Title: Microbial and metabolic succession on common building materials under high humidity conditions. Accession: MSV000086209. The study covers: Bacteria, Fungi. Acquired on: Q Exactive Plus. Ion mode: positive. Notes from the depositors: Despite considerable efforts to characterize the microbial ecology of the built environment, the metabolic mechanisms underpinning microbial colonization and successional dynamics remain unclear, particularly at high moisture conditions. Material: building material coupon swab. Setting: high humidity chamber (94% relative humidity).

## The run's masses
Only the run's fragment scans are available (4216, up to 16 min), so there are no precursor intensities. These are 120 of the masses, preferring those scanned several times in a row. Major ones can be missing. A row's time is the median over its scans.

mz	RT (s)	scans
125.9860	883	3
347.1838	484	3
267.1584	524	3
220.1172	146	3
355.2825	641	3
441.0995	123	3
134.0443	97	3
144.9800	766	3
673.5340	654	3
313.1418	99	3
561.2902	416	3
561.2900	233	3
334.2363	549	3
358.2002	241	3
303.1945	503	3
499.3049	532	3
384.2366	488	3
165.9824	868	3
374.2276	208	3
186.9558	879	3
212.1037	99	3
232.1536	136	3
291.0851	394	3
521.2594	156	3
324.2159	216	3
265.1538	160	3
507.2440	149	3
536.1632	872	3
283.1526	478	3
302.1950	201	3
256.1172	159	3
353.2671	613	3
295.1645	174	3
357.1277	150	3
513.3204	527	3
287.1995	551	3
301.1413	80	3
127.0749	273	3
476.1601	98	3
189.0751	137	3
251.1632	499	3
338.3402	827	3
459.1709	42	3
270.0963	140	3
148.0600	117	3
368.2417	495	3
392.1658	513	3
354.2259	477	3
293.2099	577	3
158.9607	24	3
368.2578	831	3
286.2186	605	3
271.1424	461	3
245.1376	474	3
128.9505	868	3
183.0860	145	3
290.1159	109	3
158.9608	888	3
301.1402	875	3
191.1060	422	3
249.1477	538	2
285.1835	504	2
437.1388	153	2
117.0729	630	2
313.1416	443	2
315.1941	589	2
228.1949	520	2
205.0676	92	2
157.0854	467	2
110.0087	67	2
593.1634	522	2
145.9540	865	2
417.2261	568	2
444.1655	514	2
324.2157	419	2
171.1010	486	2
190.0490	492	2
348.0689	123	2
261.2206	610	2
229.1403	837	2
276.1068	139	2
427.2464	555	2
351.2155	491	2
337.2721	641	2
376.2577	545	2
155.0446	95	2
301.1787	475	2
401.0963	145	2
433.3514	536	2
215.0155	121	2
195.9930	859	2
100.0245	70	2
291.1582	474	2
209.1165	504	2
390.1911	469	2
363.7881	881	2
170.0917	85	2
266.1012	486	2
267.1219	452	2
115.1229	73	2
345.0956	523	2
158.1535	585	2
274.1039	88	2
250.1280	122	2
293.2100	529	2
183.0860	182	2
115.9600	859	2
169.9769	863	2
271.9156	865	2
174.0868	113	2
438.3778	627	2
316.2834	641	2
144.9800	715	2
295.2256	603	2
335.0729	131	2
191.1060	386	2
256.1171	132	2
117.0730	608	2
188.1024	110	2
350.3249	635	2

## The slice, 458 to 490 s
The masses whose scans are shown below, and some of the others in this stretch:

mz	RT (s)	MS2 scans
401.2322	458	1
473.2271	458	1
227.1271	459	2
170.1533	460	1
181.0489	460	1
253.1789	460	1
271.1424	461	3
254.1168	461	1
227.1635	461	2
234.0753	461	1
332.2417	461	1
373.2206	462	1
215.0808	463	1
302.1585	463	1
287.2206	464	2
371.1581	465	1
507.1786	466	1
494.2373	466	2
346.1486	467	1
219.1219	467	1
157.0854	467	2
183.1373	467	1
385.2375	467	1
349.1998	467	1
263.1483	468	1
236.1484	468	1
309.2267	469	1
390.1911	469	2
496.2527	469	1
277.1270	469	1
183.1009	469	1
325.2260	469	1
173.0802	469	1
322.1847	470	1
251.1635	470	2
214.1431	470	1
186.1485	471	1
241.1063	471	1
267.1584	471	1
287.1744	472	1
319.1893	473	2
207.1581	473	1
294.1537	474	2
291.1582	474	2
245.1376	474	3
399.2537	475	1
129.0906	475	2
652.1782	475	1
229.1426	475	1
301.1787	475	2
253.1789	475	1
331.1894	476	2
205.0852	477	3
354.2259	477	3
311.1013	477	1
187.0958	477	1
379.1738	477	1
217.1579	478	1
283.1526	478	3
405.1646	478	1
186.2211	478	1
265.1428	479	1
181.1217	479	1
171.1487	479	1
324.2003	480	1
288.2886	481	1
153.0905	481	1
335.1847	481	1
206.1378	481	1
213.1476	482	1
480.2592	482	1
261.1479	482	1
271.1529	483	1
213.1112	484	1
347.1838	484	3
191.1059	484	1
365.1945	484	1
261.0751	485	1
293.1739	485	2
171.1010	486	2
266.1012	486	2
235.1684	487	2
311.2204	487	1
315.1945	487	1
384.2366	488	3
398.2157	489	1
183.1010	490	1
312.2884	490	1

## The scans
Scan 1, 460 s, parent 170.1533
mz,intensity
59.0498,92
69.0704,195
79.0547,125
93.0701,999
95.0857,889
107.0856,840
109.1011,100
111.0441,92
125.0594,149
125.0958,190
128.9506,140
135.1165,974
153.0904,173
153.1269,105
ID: C10H20NO+; most likely C10H16O as [M+NH4]+. No structure assigned.

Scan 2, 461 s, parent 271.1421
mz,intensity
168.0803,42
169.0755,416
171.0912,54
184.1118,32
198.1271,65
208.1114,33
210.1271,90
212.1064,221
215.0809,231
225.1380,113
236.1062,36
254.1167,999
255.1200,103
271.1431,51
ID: C16H19N2O2+; most likely C16H18N2O2 as [M+H]+. No structure assigned.
Chance of each structure for C16H18N2O2 [M+H]+: 24% clavicipitic acid, CC(C)=CC1NC(C(=O)O)Cc2c[nH]c3cccc1c23; 5% CC1=CCc2cccc3[nH]cc(c23)CC(C(=O)O)NC1; 5% CC(C)=CCc1cccc2c(CC(=N)C(=O)O)c[nH]c12 (in silico); 4% C=C(C)C=Cc1cccc2[nH]cc(CC(N)C(=O)O)c12; 62% none of these

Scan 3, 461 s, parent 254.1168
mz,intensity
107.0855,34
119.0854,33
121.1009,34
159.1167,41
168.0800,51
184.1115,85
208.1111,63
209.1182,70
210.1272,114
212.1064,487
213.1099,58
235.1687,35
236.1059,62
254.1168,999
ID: Appears at about the same time as scan 2, and together they fit one molecule, C16H18N2O2, as [M+H]+ there and [M+H-NH3]+ here. The ion is then C16H16NO2+.

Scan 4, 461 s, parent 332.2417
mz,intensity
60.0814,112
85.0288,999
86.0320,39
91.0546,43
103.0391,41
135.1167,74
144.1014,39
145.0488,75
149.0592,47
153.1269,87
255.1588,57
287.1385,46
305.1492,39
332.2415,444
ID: CAR 10:0;O, C17H33NO5, [M+H]+; acylcarnitine by its class-specific fragments.

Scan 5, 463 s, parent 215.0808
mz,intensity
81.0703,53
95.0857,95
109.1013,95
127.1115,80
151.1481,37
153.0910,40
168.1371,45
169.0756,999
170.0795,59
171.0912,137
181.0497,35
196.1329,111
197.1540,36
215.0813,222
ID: C12H11N2O2+; most likely C12H10N2O2 as [M+H]+. No structure assigned.
Chance of each structure for C12H10N2O2 [M+H]+: 18% 4,9-dihydro-3H-pyrido[3,4-b]indole-3-carboxylic acid, O=C(O)C1Cc2c([nH]c3ccccc23)C=N1; 3% O=C(O)C1=C2N=c3ccccc3=C2CCN1 (in silico); 79% none of these

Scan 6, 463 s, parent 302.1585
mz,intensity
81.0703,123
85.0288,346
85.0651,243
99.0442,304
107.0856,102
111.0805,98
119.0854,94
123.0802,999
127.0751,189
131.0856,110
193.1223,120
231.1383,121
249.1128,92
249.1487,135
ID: C14H24NO6+; most likely C14H20O6 as [M+NH4]+. No structure assigned.

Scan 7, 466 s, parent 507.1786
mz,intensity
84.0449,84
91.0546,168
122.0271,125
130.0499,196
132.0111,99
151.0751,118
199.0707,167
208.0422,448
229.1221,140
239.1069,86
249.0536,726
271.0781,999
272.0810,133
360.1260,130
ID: Low-mass fragments fit 130.0499 C5H8NO3+, 91.0546 C7H7+, 84.0449 C4H6NO+. Often a marker: 91.0546 (benzyl or tropylium); isomers are possible. No confident formula. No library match.

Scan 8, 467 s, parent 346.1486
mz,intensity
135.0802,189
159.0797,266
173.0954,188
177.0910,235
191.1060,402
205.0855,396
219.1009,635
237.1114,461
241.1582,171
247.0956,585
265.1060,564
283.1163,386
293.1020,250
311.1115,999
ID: C15H24NO8+; most likely C15H20O8 as [M+NH4]+. No structure assigned.

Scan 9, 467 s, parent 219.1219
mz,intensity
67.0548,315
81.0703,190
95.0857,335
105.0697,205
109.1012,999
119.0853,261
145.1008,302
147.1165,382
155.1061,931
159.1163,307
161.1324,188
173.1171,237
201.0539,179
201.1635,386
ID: Neutral losses: CH2O2 to 173.1171, CH2O2 + H2O to 155.1061. [M+H]+ of C10H18O5; a weak lead is 2-Hydroxydecanedioic acid, O=C(O)CCCCCCCC(O)C(=O)O or something close to it.
Chance of each structure for C10H18O5 [M+H]+: 35% 2-Hydroxydecanedioic acid, O=C(O)CCCCCCCC(O)C(=O)O; 65% none of these

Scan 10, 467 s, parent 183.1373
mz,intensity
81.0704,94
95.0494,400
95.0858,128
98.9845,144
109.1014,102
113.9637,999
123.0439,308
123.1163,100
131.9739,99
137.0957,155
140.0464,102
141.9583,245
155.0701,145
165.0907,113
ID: Neutral losses: C2H6O to 137.0957. C11H19O2+; most likely C11H18O2 as [M+H]+. No structure assigned. Much of the strong signal is not assigned to this ion.

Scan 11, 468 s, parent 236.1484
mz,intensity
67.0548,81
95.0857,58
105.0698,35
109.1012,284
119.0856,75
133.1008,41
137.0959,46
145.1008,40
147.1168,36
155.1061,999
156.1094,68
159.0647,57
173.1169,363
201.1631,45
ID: Appears at about the same time as scan 9, and together they fit one molecule, C10H18O5, as [M+H]+ there and [M+NH4]+ here. That would make the ion C10H22NO5+.
Chance of each structure for C10H18O5 [M+NH4]+: 53% 2-Hydroxydecanedioic acid, O=C(O)CCCCCCCC(O)C(=O)O; 47% none of these

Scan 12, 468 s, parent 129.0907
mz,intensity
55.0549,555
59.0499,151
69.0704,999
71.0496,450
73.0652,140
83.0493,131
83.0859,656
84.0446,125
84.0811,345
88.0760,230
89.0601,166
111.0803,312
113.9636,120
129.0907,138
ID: Neutral losses: H2O to 111.0803, CH2O2 to 83.0859, C2H6O to 83.0493, C2H4O2 to 69.0704. Low-mass fragments fit 84.0811 C5H10N+, 83.0859 C6H11+, 71.0496 C4H7O+, 69.0704 C5H9+, 55.0549 C4H7+. Often a marker: 84.0811 (lysine or pipecolate immonium); isomers are possible. No confident formula. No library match.

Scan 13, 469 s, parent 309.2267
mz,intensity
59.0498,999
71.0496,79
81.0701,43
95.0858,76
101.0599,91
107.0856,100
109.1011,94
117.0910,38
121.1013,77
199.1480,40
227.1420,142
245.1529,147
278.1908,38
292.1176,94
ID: Low-mass fragments fit 109.1011 C8H13+, 107.0856 C8H11+, 101.0599 C5H9O2+, 71.0496 C4H7O+, 59.0498 C3H7O+. Tentative formulas, best first: C15H33O6+, score 0.25; C16H29N4O2+, score 0.16. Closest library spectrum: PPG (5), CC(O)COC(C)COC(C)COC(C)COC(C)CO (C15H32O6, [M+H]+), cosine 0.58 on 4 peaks; too weak to name it.

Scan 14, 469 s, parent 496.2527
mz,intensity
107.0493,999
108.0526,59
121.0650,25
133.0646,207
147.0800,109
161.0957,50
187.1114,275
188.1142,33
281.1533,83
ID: [M+NH4]+ of C25H34O9; a weak lead is OCC1OC(OC(CCc2ccc(O)cc2)CC(O)CCc2ccc(O)cc2)C(O)C(O)C1O or something close to it.

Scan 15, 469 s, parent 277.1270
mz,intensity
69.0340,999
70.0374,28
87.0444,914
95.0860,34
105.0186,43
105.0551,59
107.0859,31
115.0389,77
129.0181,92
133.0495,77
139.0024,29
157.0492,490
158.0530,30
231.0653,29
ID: Likely Triethyl citrate, CCOC(=O)CC(O)(CC(=O)OCC)C(=O)OCC (C12H20O7, [M+H]+). Class: Carboxylic acids and derivatives.
Chance of each structure for C12H20O7 [M+H]+: 80% Triethyl citrate, CCOC(=O)CC(O)(CC(=O)OCC)C(=O)OCC; 6% 3R-[3R-(3R-Hydroxybutyryloxy)-butyryloxy)buteric acid, CC(O)CC(=O)OC(C)CC(=O)OC(C)CC(=O)O; 14% none of these

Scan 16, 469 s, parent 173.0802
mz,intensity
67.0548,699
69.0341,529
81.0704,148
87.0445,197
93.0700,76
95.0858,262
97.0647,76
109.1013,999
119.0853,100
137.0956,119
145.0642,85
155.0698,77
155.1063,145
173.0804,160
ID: Ion formula C8H13O4+; adduct and structure open.

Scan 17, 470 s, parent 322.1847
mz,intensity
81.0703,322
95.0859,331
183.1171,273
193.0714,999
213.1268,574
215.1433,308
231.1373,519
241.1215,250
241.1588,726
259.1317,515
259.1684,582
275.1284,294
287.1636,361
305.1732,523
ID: Ion formula C14H28NO7+; adduct and structure open. This scan alone may not settle the call. Much of the strong signal is not assigned to this ion.

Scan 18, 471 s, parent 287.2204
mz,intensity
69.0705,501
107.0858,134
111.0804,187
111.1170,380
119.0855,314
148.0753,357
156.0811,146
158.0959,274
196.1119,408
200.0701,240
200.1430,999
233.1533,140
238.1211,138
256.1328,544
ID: C16H31O4+; most likely C16H30O4 as [M+H]+. No structure assigned. Much of the strong signal is not assigned to this ion.

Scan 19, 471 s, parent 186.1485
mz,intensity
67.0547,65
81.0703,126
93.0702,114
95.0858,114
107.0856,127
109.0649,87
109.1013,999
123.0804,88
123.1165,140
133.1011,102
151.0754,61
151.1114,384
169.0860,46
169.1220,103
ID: Ion formula C10H20NO2+; adduct and structure open.

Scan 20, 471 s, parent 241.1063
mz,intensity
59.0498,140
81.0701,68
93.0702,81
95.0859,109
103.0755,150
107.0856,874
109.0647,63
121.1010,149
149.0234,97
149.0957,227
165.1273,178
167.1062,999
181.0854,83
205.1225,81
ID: C12H17O5+; most likely C12H16O5 as [M+H]+. No structure assigned.

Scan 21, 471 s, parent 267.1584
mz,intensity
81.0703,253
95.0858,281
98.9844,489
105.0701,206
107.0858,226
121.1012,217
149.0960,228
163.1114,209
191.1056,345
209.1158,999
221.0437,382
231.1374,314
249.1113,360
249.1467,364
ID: Neutral losses: 2 H2O to 231.1374, C6H10O4 to 121.1012. C15H23O4+; most likely C15H22O4 as [M+H]+. No structure assigned.
Chance of each structure: 21% CC1=COC2OC3(C)CCC4C(C)CCC1C24OO3 as [M+H]+; 11% Dihydroartemisinin, CC1CCC2C(C)C(O)OC3OC4(C)CCC1C32OO4 as [M+H-H2O]+; 68% none of these

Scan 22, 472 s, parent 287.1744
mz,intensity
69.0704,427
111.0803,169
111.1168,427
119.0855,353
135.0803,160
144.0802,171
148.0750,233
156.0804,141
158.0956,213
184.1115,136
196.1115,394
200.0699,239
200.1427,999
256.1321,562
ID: C17H23N2O2+; most likely C17H22N2O2 as [M+H]+. No structure assigned.
Chance of each structure for C17H22N2O2 [M+H]+: 27% CNC(Cc1c[nH]c2cccc(CC=C(C)C)c12)C(=O)O; 5% CC(C)=CCC12CC(C(=O)O)N(C)C1Nc1ccccc12 (in silico); 68% none of these

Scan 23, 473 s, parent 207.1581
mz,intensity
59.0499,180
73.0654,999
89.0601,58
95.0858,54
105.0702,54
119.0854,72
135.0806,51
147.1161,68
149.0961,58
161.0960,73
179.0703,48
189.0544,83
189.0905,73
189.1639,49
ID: C10H23O4+; most likely C10H22O4 as [M+H]+. No structure assigned. Class: Organooxygen compounds. This scan alone may not settle the call.
Chance of each structure for C10H22O4 [M+H]+: 20% COCC(C)OCC(C)OCC(C)O; 6% 2-[2-(2-methoxypropoxy)propoxy]propan-1-ol, COC(C)COC(C)COC(C)CO; 4% 3-[3-(3-methoxypropoxy)propoxy]propan-1-ol, COCCCOCCCOCCCO; 70% none of these

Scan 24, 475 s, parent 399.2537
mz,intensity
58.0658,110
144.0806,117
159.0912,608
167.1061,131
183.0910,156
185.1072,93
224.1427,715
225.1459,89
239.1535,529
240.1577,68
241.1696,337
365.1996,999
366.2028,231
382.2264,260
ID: C26H31N4+; most likely C26H30N4 as [M+H]+. No structure assigned.
Chance of each structure for C26H30N4 [M+H]+: 41% Communesin K, CC(C)=CC1c2cccc3c2C24CCN1C1NCCC12c1ccccc1NC4N3C; 11% c1ccc2c3c([nH]c2c1)C(CCCCC1NCCc2c1[nH]c1ccccc21)NCC3; 3% CC1(C)CC23c4ccccc4NC2N2C(c4[nH]c5ccccc5c4CC2(C)C)C3N1; 45% none of these

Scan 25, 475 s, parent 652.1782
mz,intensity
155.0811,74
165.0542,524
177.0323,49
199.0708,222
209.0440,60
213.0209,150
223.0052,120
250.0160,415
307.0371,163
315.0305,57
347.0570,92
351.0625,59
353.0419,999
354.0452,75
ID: Ion formula probably C28H34N3O13S+.

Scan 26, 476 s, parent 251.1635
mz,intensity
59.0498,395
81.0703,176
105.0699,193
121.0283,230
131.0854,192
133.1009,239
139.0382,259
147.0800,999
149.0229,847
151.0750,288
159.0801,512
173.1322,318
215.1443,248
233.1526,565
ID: Neutral losses: 2 H2O to 215.1443. C15H23O3+; most likely C15H22O3 as [M+H]+. No structure assigned.

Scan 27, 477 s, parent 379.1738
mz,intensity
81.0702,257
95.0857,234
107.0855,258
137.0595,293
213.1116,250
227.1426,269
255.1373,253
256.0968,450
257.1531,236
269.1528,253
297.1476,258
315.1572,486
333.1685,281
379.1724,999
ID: Low-mass fragments fit 107.0855 C8H11+, 95.0857 C7H11+, 81.0702 C6H9+. No confident formula. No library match.

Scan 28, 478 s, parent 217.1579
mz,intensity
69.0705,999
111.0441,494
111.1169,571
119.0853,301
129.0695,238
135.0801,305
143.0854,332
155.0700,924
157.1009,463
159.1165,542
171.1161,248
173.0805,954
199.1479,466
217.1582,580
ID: Ion formula C15H21O+; adduct and structure open.

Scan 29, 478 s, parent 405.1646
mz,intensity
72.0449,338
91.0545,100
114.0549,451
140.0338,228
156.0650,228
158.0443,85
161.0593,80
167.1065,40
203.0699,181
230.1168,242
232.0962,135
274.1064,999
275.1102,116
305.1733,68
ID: Low-mass fragments fit 140.0338 C6H6NO3+, 114.0549 C5H8NO2+, 91.0545 C7H7+, 72.0449 C3H6NO+. Tentative formulas, best first: C20H25N2O7+, score 0.58. If right, neutral C20H24N2O7, [M+H]+. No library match.

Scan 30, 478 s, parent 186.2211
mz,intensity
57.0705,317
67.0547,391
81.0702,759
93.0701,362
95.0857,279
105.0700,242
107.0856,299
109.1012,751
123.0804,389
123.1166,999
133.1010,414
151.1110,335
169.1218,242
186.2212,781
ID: Ion formula C12H28N+; adduct and structure open. Much of the strong signal is not assigned to this ion.

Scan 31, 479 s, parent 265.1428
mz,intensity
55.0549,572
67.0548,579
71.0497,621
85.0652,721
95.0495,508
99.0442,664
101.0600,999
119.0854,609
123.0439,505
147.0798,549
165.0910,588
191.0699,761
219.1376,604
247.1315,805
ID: Neutral losses: CH2O2 to 219.1376, C6H10O4 to 119.0854. C15H21O4+; most likely C15H20O4 as [M+H]+. No structure assigned.
Chance of each structure for C15H20O4 [M+H]+: 49% C=C1C(=O)OCC1CC=C(C)CC1CC(C)C(=O)O1; 51% none of these

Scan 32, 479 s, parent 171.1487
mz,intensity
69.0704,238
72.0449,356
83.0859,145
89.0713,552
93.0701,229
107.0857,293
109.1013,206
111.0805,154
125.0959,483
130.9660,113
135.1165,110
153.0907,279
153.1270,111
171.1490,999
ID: C9H19N2O+; most likely C9H18N2O as [M+H]+. No structure assigned.

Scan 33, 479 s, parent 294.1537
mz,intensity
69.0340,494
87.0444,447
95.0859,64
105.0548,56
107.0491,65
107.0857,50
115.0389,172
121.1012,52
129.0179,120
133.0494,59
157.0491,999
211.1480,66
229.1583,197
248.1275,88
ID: Tentatively Triethyl citrate, CCOC(=O)CC(O)(CC(=O)OCC)C(=O)OCC (C12H20O7, [M+NH4]+).
Chance of each structure for C12H20O7 [M+NH4]+: 58% Triethyl citrate, CCOC(=O)CC(O)(CC(=O)OCC)C(=O)OCC; 9% 3R-[3R-(3R-Hydroxybutyryloxy)-butyryloxy)buteric acid, CC(O)CC(=O)OC(C)CC(=O)OC(C)CC(=O)O; 33% none of these

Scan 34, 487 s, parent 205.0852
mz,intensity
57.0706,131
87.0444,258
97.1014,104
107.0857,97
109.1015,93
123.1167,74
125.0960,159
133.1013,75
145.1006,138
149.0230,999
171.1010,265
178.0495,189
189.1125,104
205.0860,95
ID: Ion formula C12H13O3+; adduct and structure open.
Chance of each structure for C12H14O4 [M+H-H2O]+: 23% Monobutyl phthalate, CCCCOC(=O)c1ccccc1C(=O)O; 77% none of these

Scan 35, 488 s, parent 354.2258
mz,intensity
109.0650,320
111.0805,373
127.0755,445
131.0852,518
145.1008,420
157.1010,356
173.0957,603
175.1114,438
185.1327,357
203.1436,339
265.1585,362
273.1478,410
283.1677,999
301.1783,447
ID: Ion formula probably C19H32NO5+.

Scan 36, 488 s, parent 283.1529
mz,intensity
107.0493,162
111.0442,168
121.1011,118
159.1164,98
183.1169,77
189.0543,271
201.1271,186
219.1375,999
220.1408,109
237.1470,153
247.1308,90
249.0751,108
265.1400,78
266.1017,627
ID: C15H23O5+; most likely C15H22O5 as [M+H]+. No structure assigned.

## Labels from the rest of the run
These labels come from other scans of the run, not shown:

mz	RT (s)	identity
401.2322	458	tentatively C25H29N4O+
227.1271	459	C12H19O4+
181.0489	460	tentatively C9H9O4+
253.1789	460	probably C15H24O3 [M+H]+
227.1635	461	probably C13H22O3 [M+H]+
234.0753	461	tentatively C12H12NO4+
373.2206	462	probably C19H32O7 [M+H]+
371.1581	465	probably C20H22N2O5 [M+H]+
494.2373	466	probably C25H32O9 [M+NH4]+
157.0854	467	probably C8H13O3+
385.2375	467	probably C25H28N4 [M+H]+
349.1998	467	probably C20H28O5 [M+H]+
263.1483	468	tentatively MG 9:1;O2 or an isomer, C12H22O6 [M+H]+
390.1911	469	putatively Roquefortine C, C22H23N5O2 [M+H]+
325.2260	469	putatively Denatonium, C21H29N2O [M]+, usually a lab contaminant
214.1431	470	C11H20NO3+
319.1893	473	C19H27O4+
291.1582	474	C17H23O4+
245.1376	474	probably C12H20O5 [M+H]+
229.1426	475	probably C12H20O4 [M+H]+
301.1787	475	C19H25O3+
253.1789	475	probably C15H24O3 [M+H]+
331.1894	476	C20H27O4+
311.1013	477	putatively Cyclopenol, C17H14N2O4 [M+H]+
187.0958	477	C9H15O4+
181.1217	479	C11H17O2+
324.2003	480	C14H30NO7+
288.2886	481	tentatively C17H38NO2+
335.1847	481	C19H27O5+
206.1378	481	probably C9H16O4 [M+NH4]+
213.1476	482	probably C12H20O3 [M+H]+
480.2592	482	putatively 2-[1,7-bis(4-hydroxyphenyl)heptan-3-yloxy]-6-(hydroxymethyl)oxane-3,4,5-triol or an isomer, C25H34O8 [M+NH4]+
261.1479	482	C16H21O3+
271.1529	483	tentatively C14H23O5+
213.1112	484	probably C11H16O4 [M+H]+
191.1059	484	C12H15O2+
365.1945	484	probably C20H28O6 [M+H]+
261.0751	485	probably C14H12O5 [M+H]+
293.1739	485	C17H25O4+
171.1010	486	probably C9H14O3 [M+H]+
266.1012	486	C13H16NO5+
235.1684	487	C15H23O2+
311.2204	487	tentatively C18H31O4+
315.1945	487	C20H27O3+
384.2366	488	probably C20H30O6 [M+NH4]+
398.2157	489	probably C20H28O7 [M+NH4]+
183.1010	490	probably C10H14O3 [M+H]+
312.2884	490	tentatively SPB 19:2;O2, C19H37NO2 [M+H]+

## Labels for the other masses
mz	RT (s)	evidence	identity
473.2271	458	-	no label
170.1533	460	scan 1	probably C10H16O [M+NH4]+
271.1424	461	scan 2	probably C16H18N2O2 [M+H]+
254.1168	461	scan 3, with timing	probably [M+H-NH3]+ of the molecule that gives 271.1424 (C16H18N2O2)
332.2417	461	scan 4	CAR 10:0;O, C17H33NO5 [M+H]+
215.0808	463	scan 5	probably C12H10N2O2 [M+H]+
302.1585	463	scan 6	probably C14H20O6 [M+NH4]+
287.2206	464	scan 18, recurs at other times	probably C16H30O4 [M+H]+ (the spectrum may be mixed) (perhaps background, or a peak's tail)
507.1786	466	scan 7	no label
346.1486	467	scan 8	probably C15H20O8 [M+NH4]+
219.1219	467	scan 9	tentatively 2-Hydroxydecanedioic acid or an isomer, C10H18O5 [M+H]+
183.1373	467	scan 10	probably C11H18O2 [M+H]+ (the spectrum may be mixed)
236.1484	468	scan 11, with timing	probably [M+NH4]+ of the molecule that gives 219.1219 (tentatively 2-Hydroxydecanedioic acid or an isomer)
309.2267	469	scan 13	no label
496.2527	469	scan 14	tentatively OCC1OC(OC(CCc2ccc(O)cc2)CC(O)CCc2ccc(O)cc2)C(O)C(O)C1O or an isomer, C25H34O9 [M+NH4]+
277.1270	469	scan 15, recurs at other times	likely Triethyl citrate, C12H20O7 [M+H]+, usually a lab contaminant (perhaps background, or a peak's tail)
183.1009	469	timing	probably [M+H-2H2O]+ of the molecule that gives 219.1219 (tentatively 2-Hydroxydecanedioic acid or an isomer)
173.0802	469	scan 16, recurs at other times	C8H13O4+ (perhaps background, or a peak's tail)
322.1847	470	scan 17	probably C14H28NO7+ (the spectrum may be mixed)
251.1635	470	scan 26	probably C15H22O3 [M+H]+
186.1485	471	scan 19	C10H20NO2+
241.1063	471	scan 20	probably C12H16O5 [M+H]+
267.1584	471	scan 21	probably C15H22O4 [M+H]+
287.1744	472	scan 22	probably C17H22N2O2 [M+H]+
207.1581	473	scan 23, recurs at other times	probably C10H22O4 [M+H]+ (perhaps background, or a peak's tail)
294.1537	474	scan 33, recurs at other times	tentatively Triethyl citrate, C12H20O7 [M+NH4]+, usually a lab contaminant (perhaps background, or a peak's tail)
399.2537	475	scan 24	probably C26H30N4 [M+H]+
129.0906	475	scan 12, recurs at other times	no label (perhaps background, or a peak's tail)
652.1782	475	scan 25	tentatively C28H34N3O13S+
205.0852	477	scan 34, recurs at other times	C12H13O3+ (perhaps background, or a peak's tail)
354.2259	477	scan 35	tentatively C19H32NO5+
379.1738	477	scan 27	no label
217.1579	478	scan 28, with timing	probably [M+H-2H2O]+ of the molecule that gives 253.1789 (C15H24O3)
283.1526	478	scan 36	probably C15H22O5 [M+H]+
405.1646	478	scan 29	no label
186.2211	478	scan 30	probably C12H28N+ (the spectrum may be mixed)
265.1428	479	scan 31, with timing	probably [M+H-H2O]+ of the molecule that gives 283.1526 (C15H22O5)
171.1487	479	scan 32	probably C9H18N2O [M+H]+
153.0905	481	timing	probably [M+H-H2O]+ of the molecule that gives 171.1010 (C9H14O3)
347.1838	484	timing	probably [M+H-H2O]+ of the molecule that gives 365.1945 (C20H28O6)

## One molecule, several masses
- At 461 s, 2 masses probably come from one molecule, C16H18N2O2: 271.1424 [M+H]+ and 254.1168 [M+H-NH3]+.
- At 467 s, 3 masses probably come from one molecule, tentatively 2-Hydroxydecanedioic acid or an isomer (C10H18O5): 219.1219 [M+H]+, 236.1484 [M+NH4]+ and 183.1009 [M+H-2H2O]+.
- At 475 s, 2 masses probably come from one molecule, C15H24O3: 253.1789 [M+H]+ and 217.1579 [M+H-2H2O]+.
- At 478 s, 2 masses probably come from one molecule, C15H22O5: 283.1526 [M+H]+ and 265.1428 [M+H-H2O]+.
- At 484 s, 2 masses probably come from one molecule, C20H28O6: 365.1945 [M+H]+ and 347.1838 [M+H-H2O]+.
- At 486 s, 2 masses probably come from one molecule, C9H14O3: 171.1010 [M+H]+ and 153.0905 [M+H-H2O]+.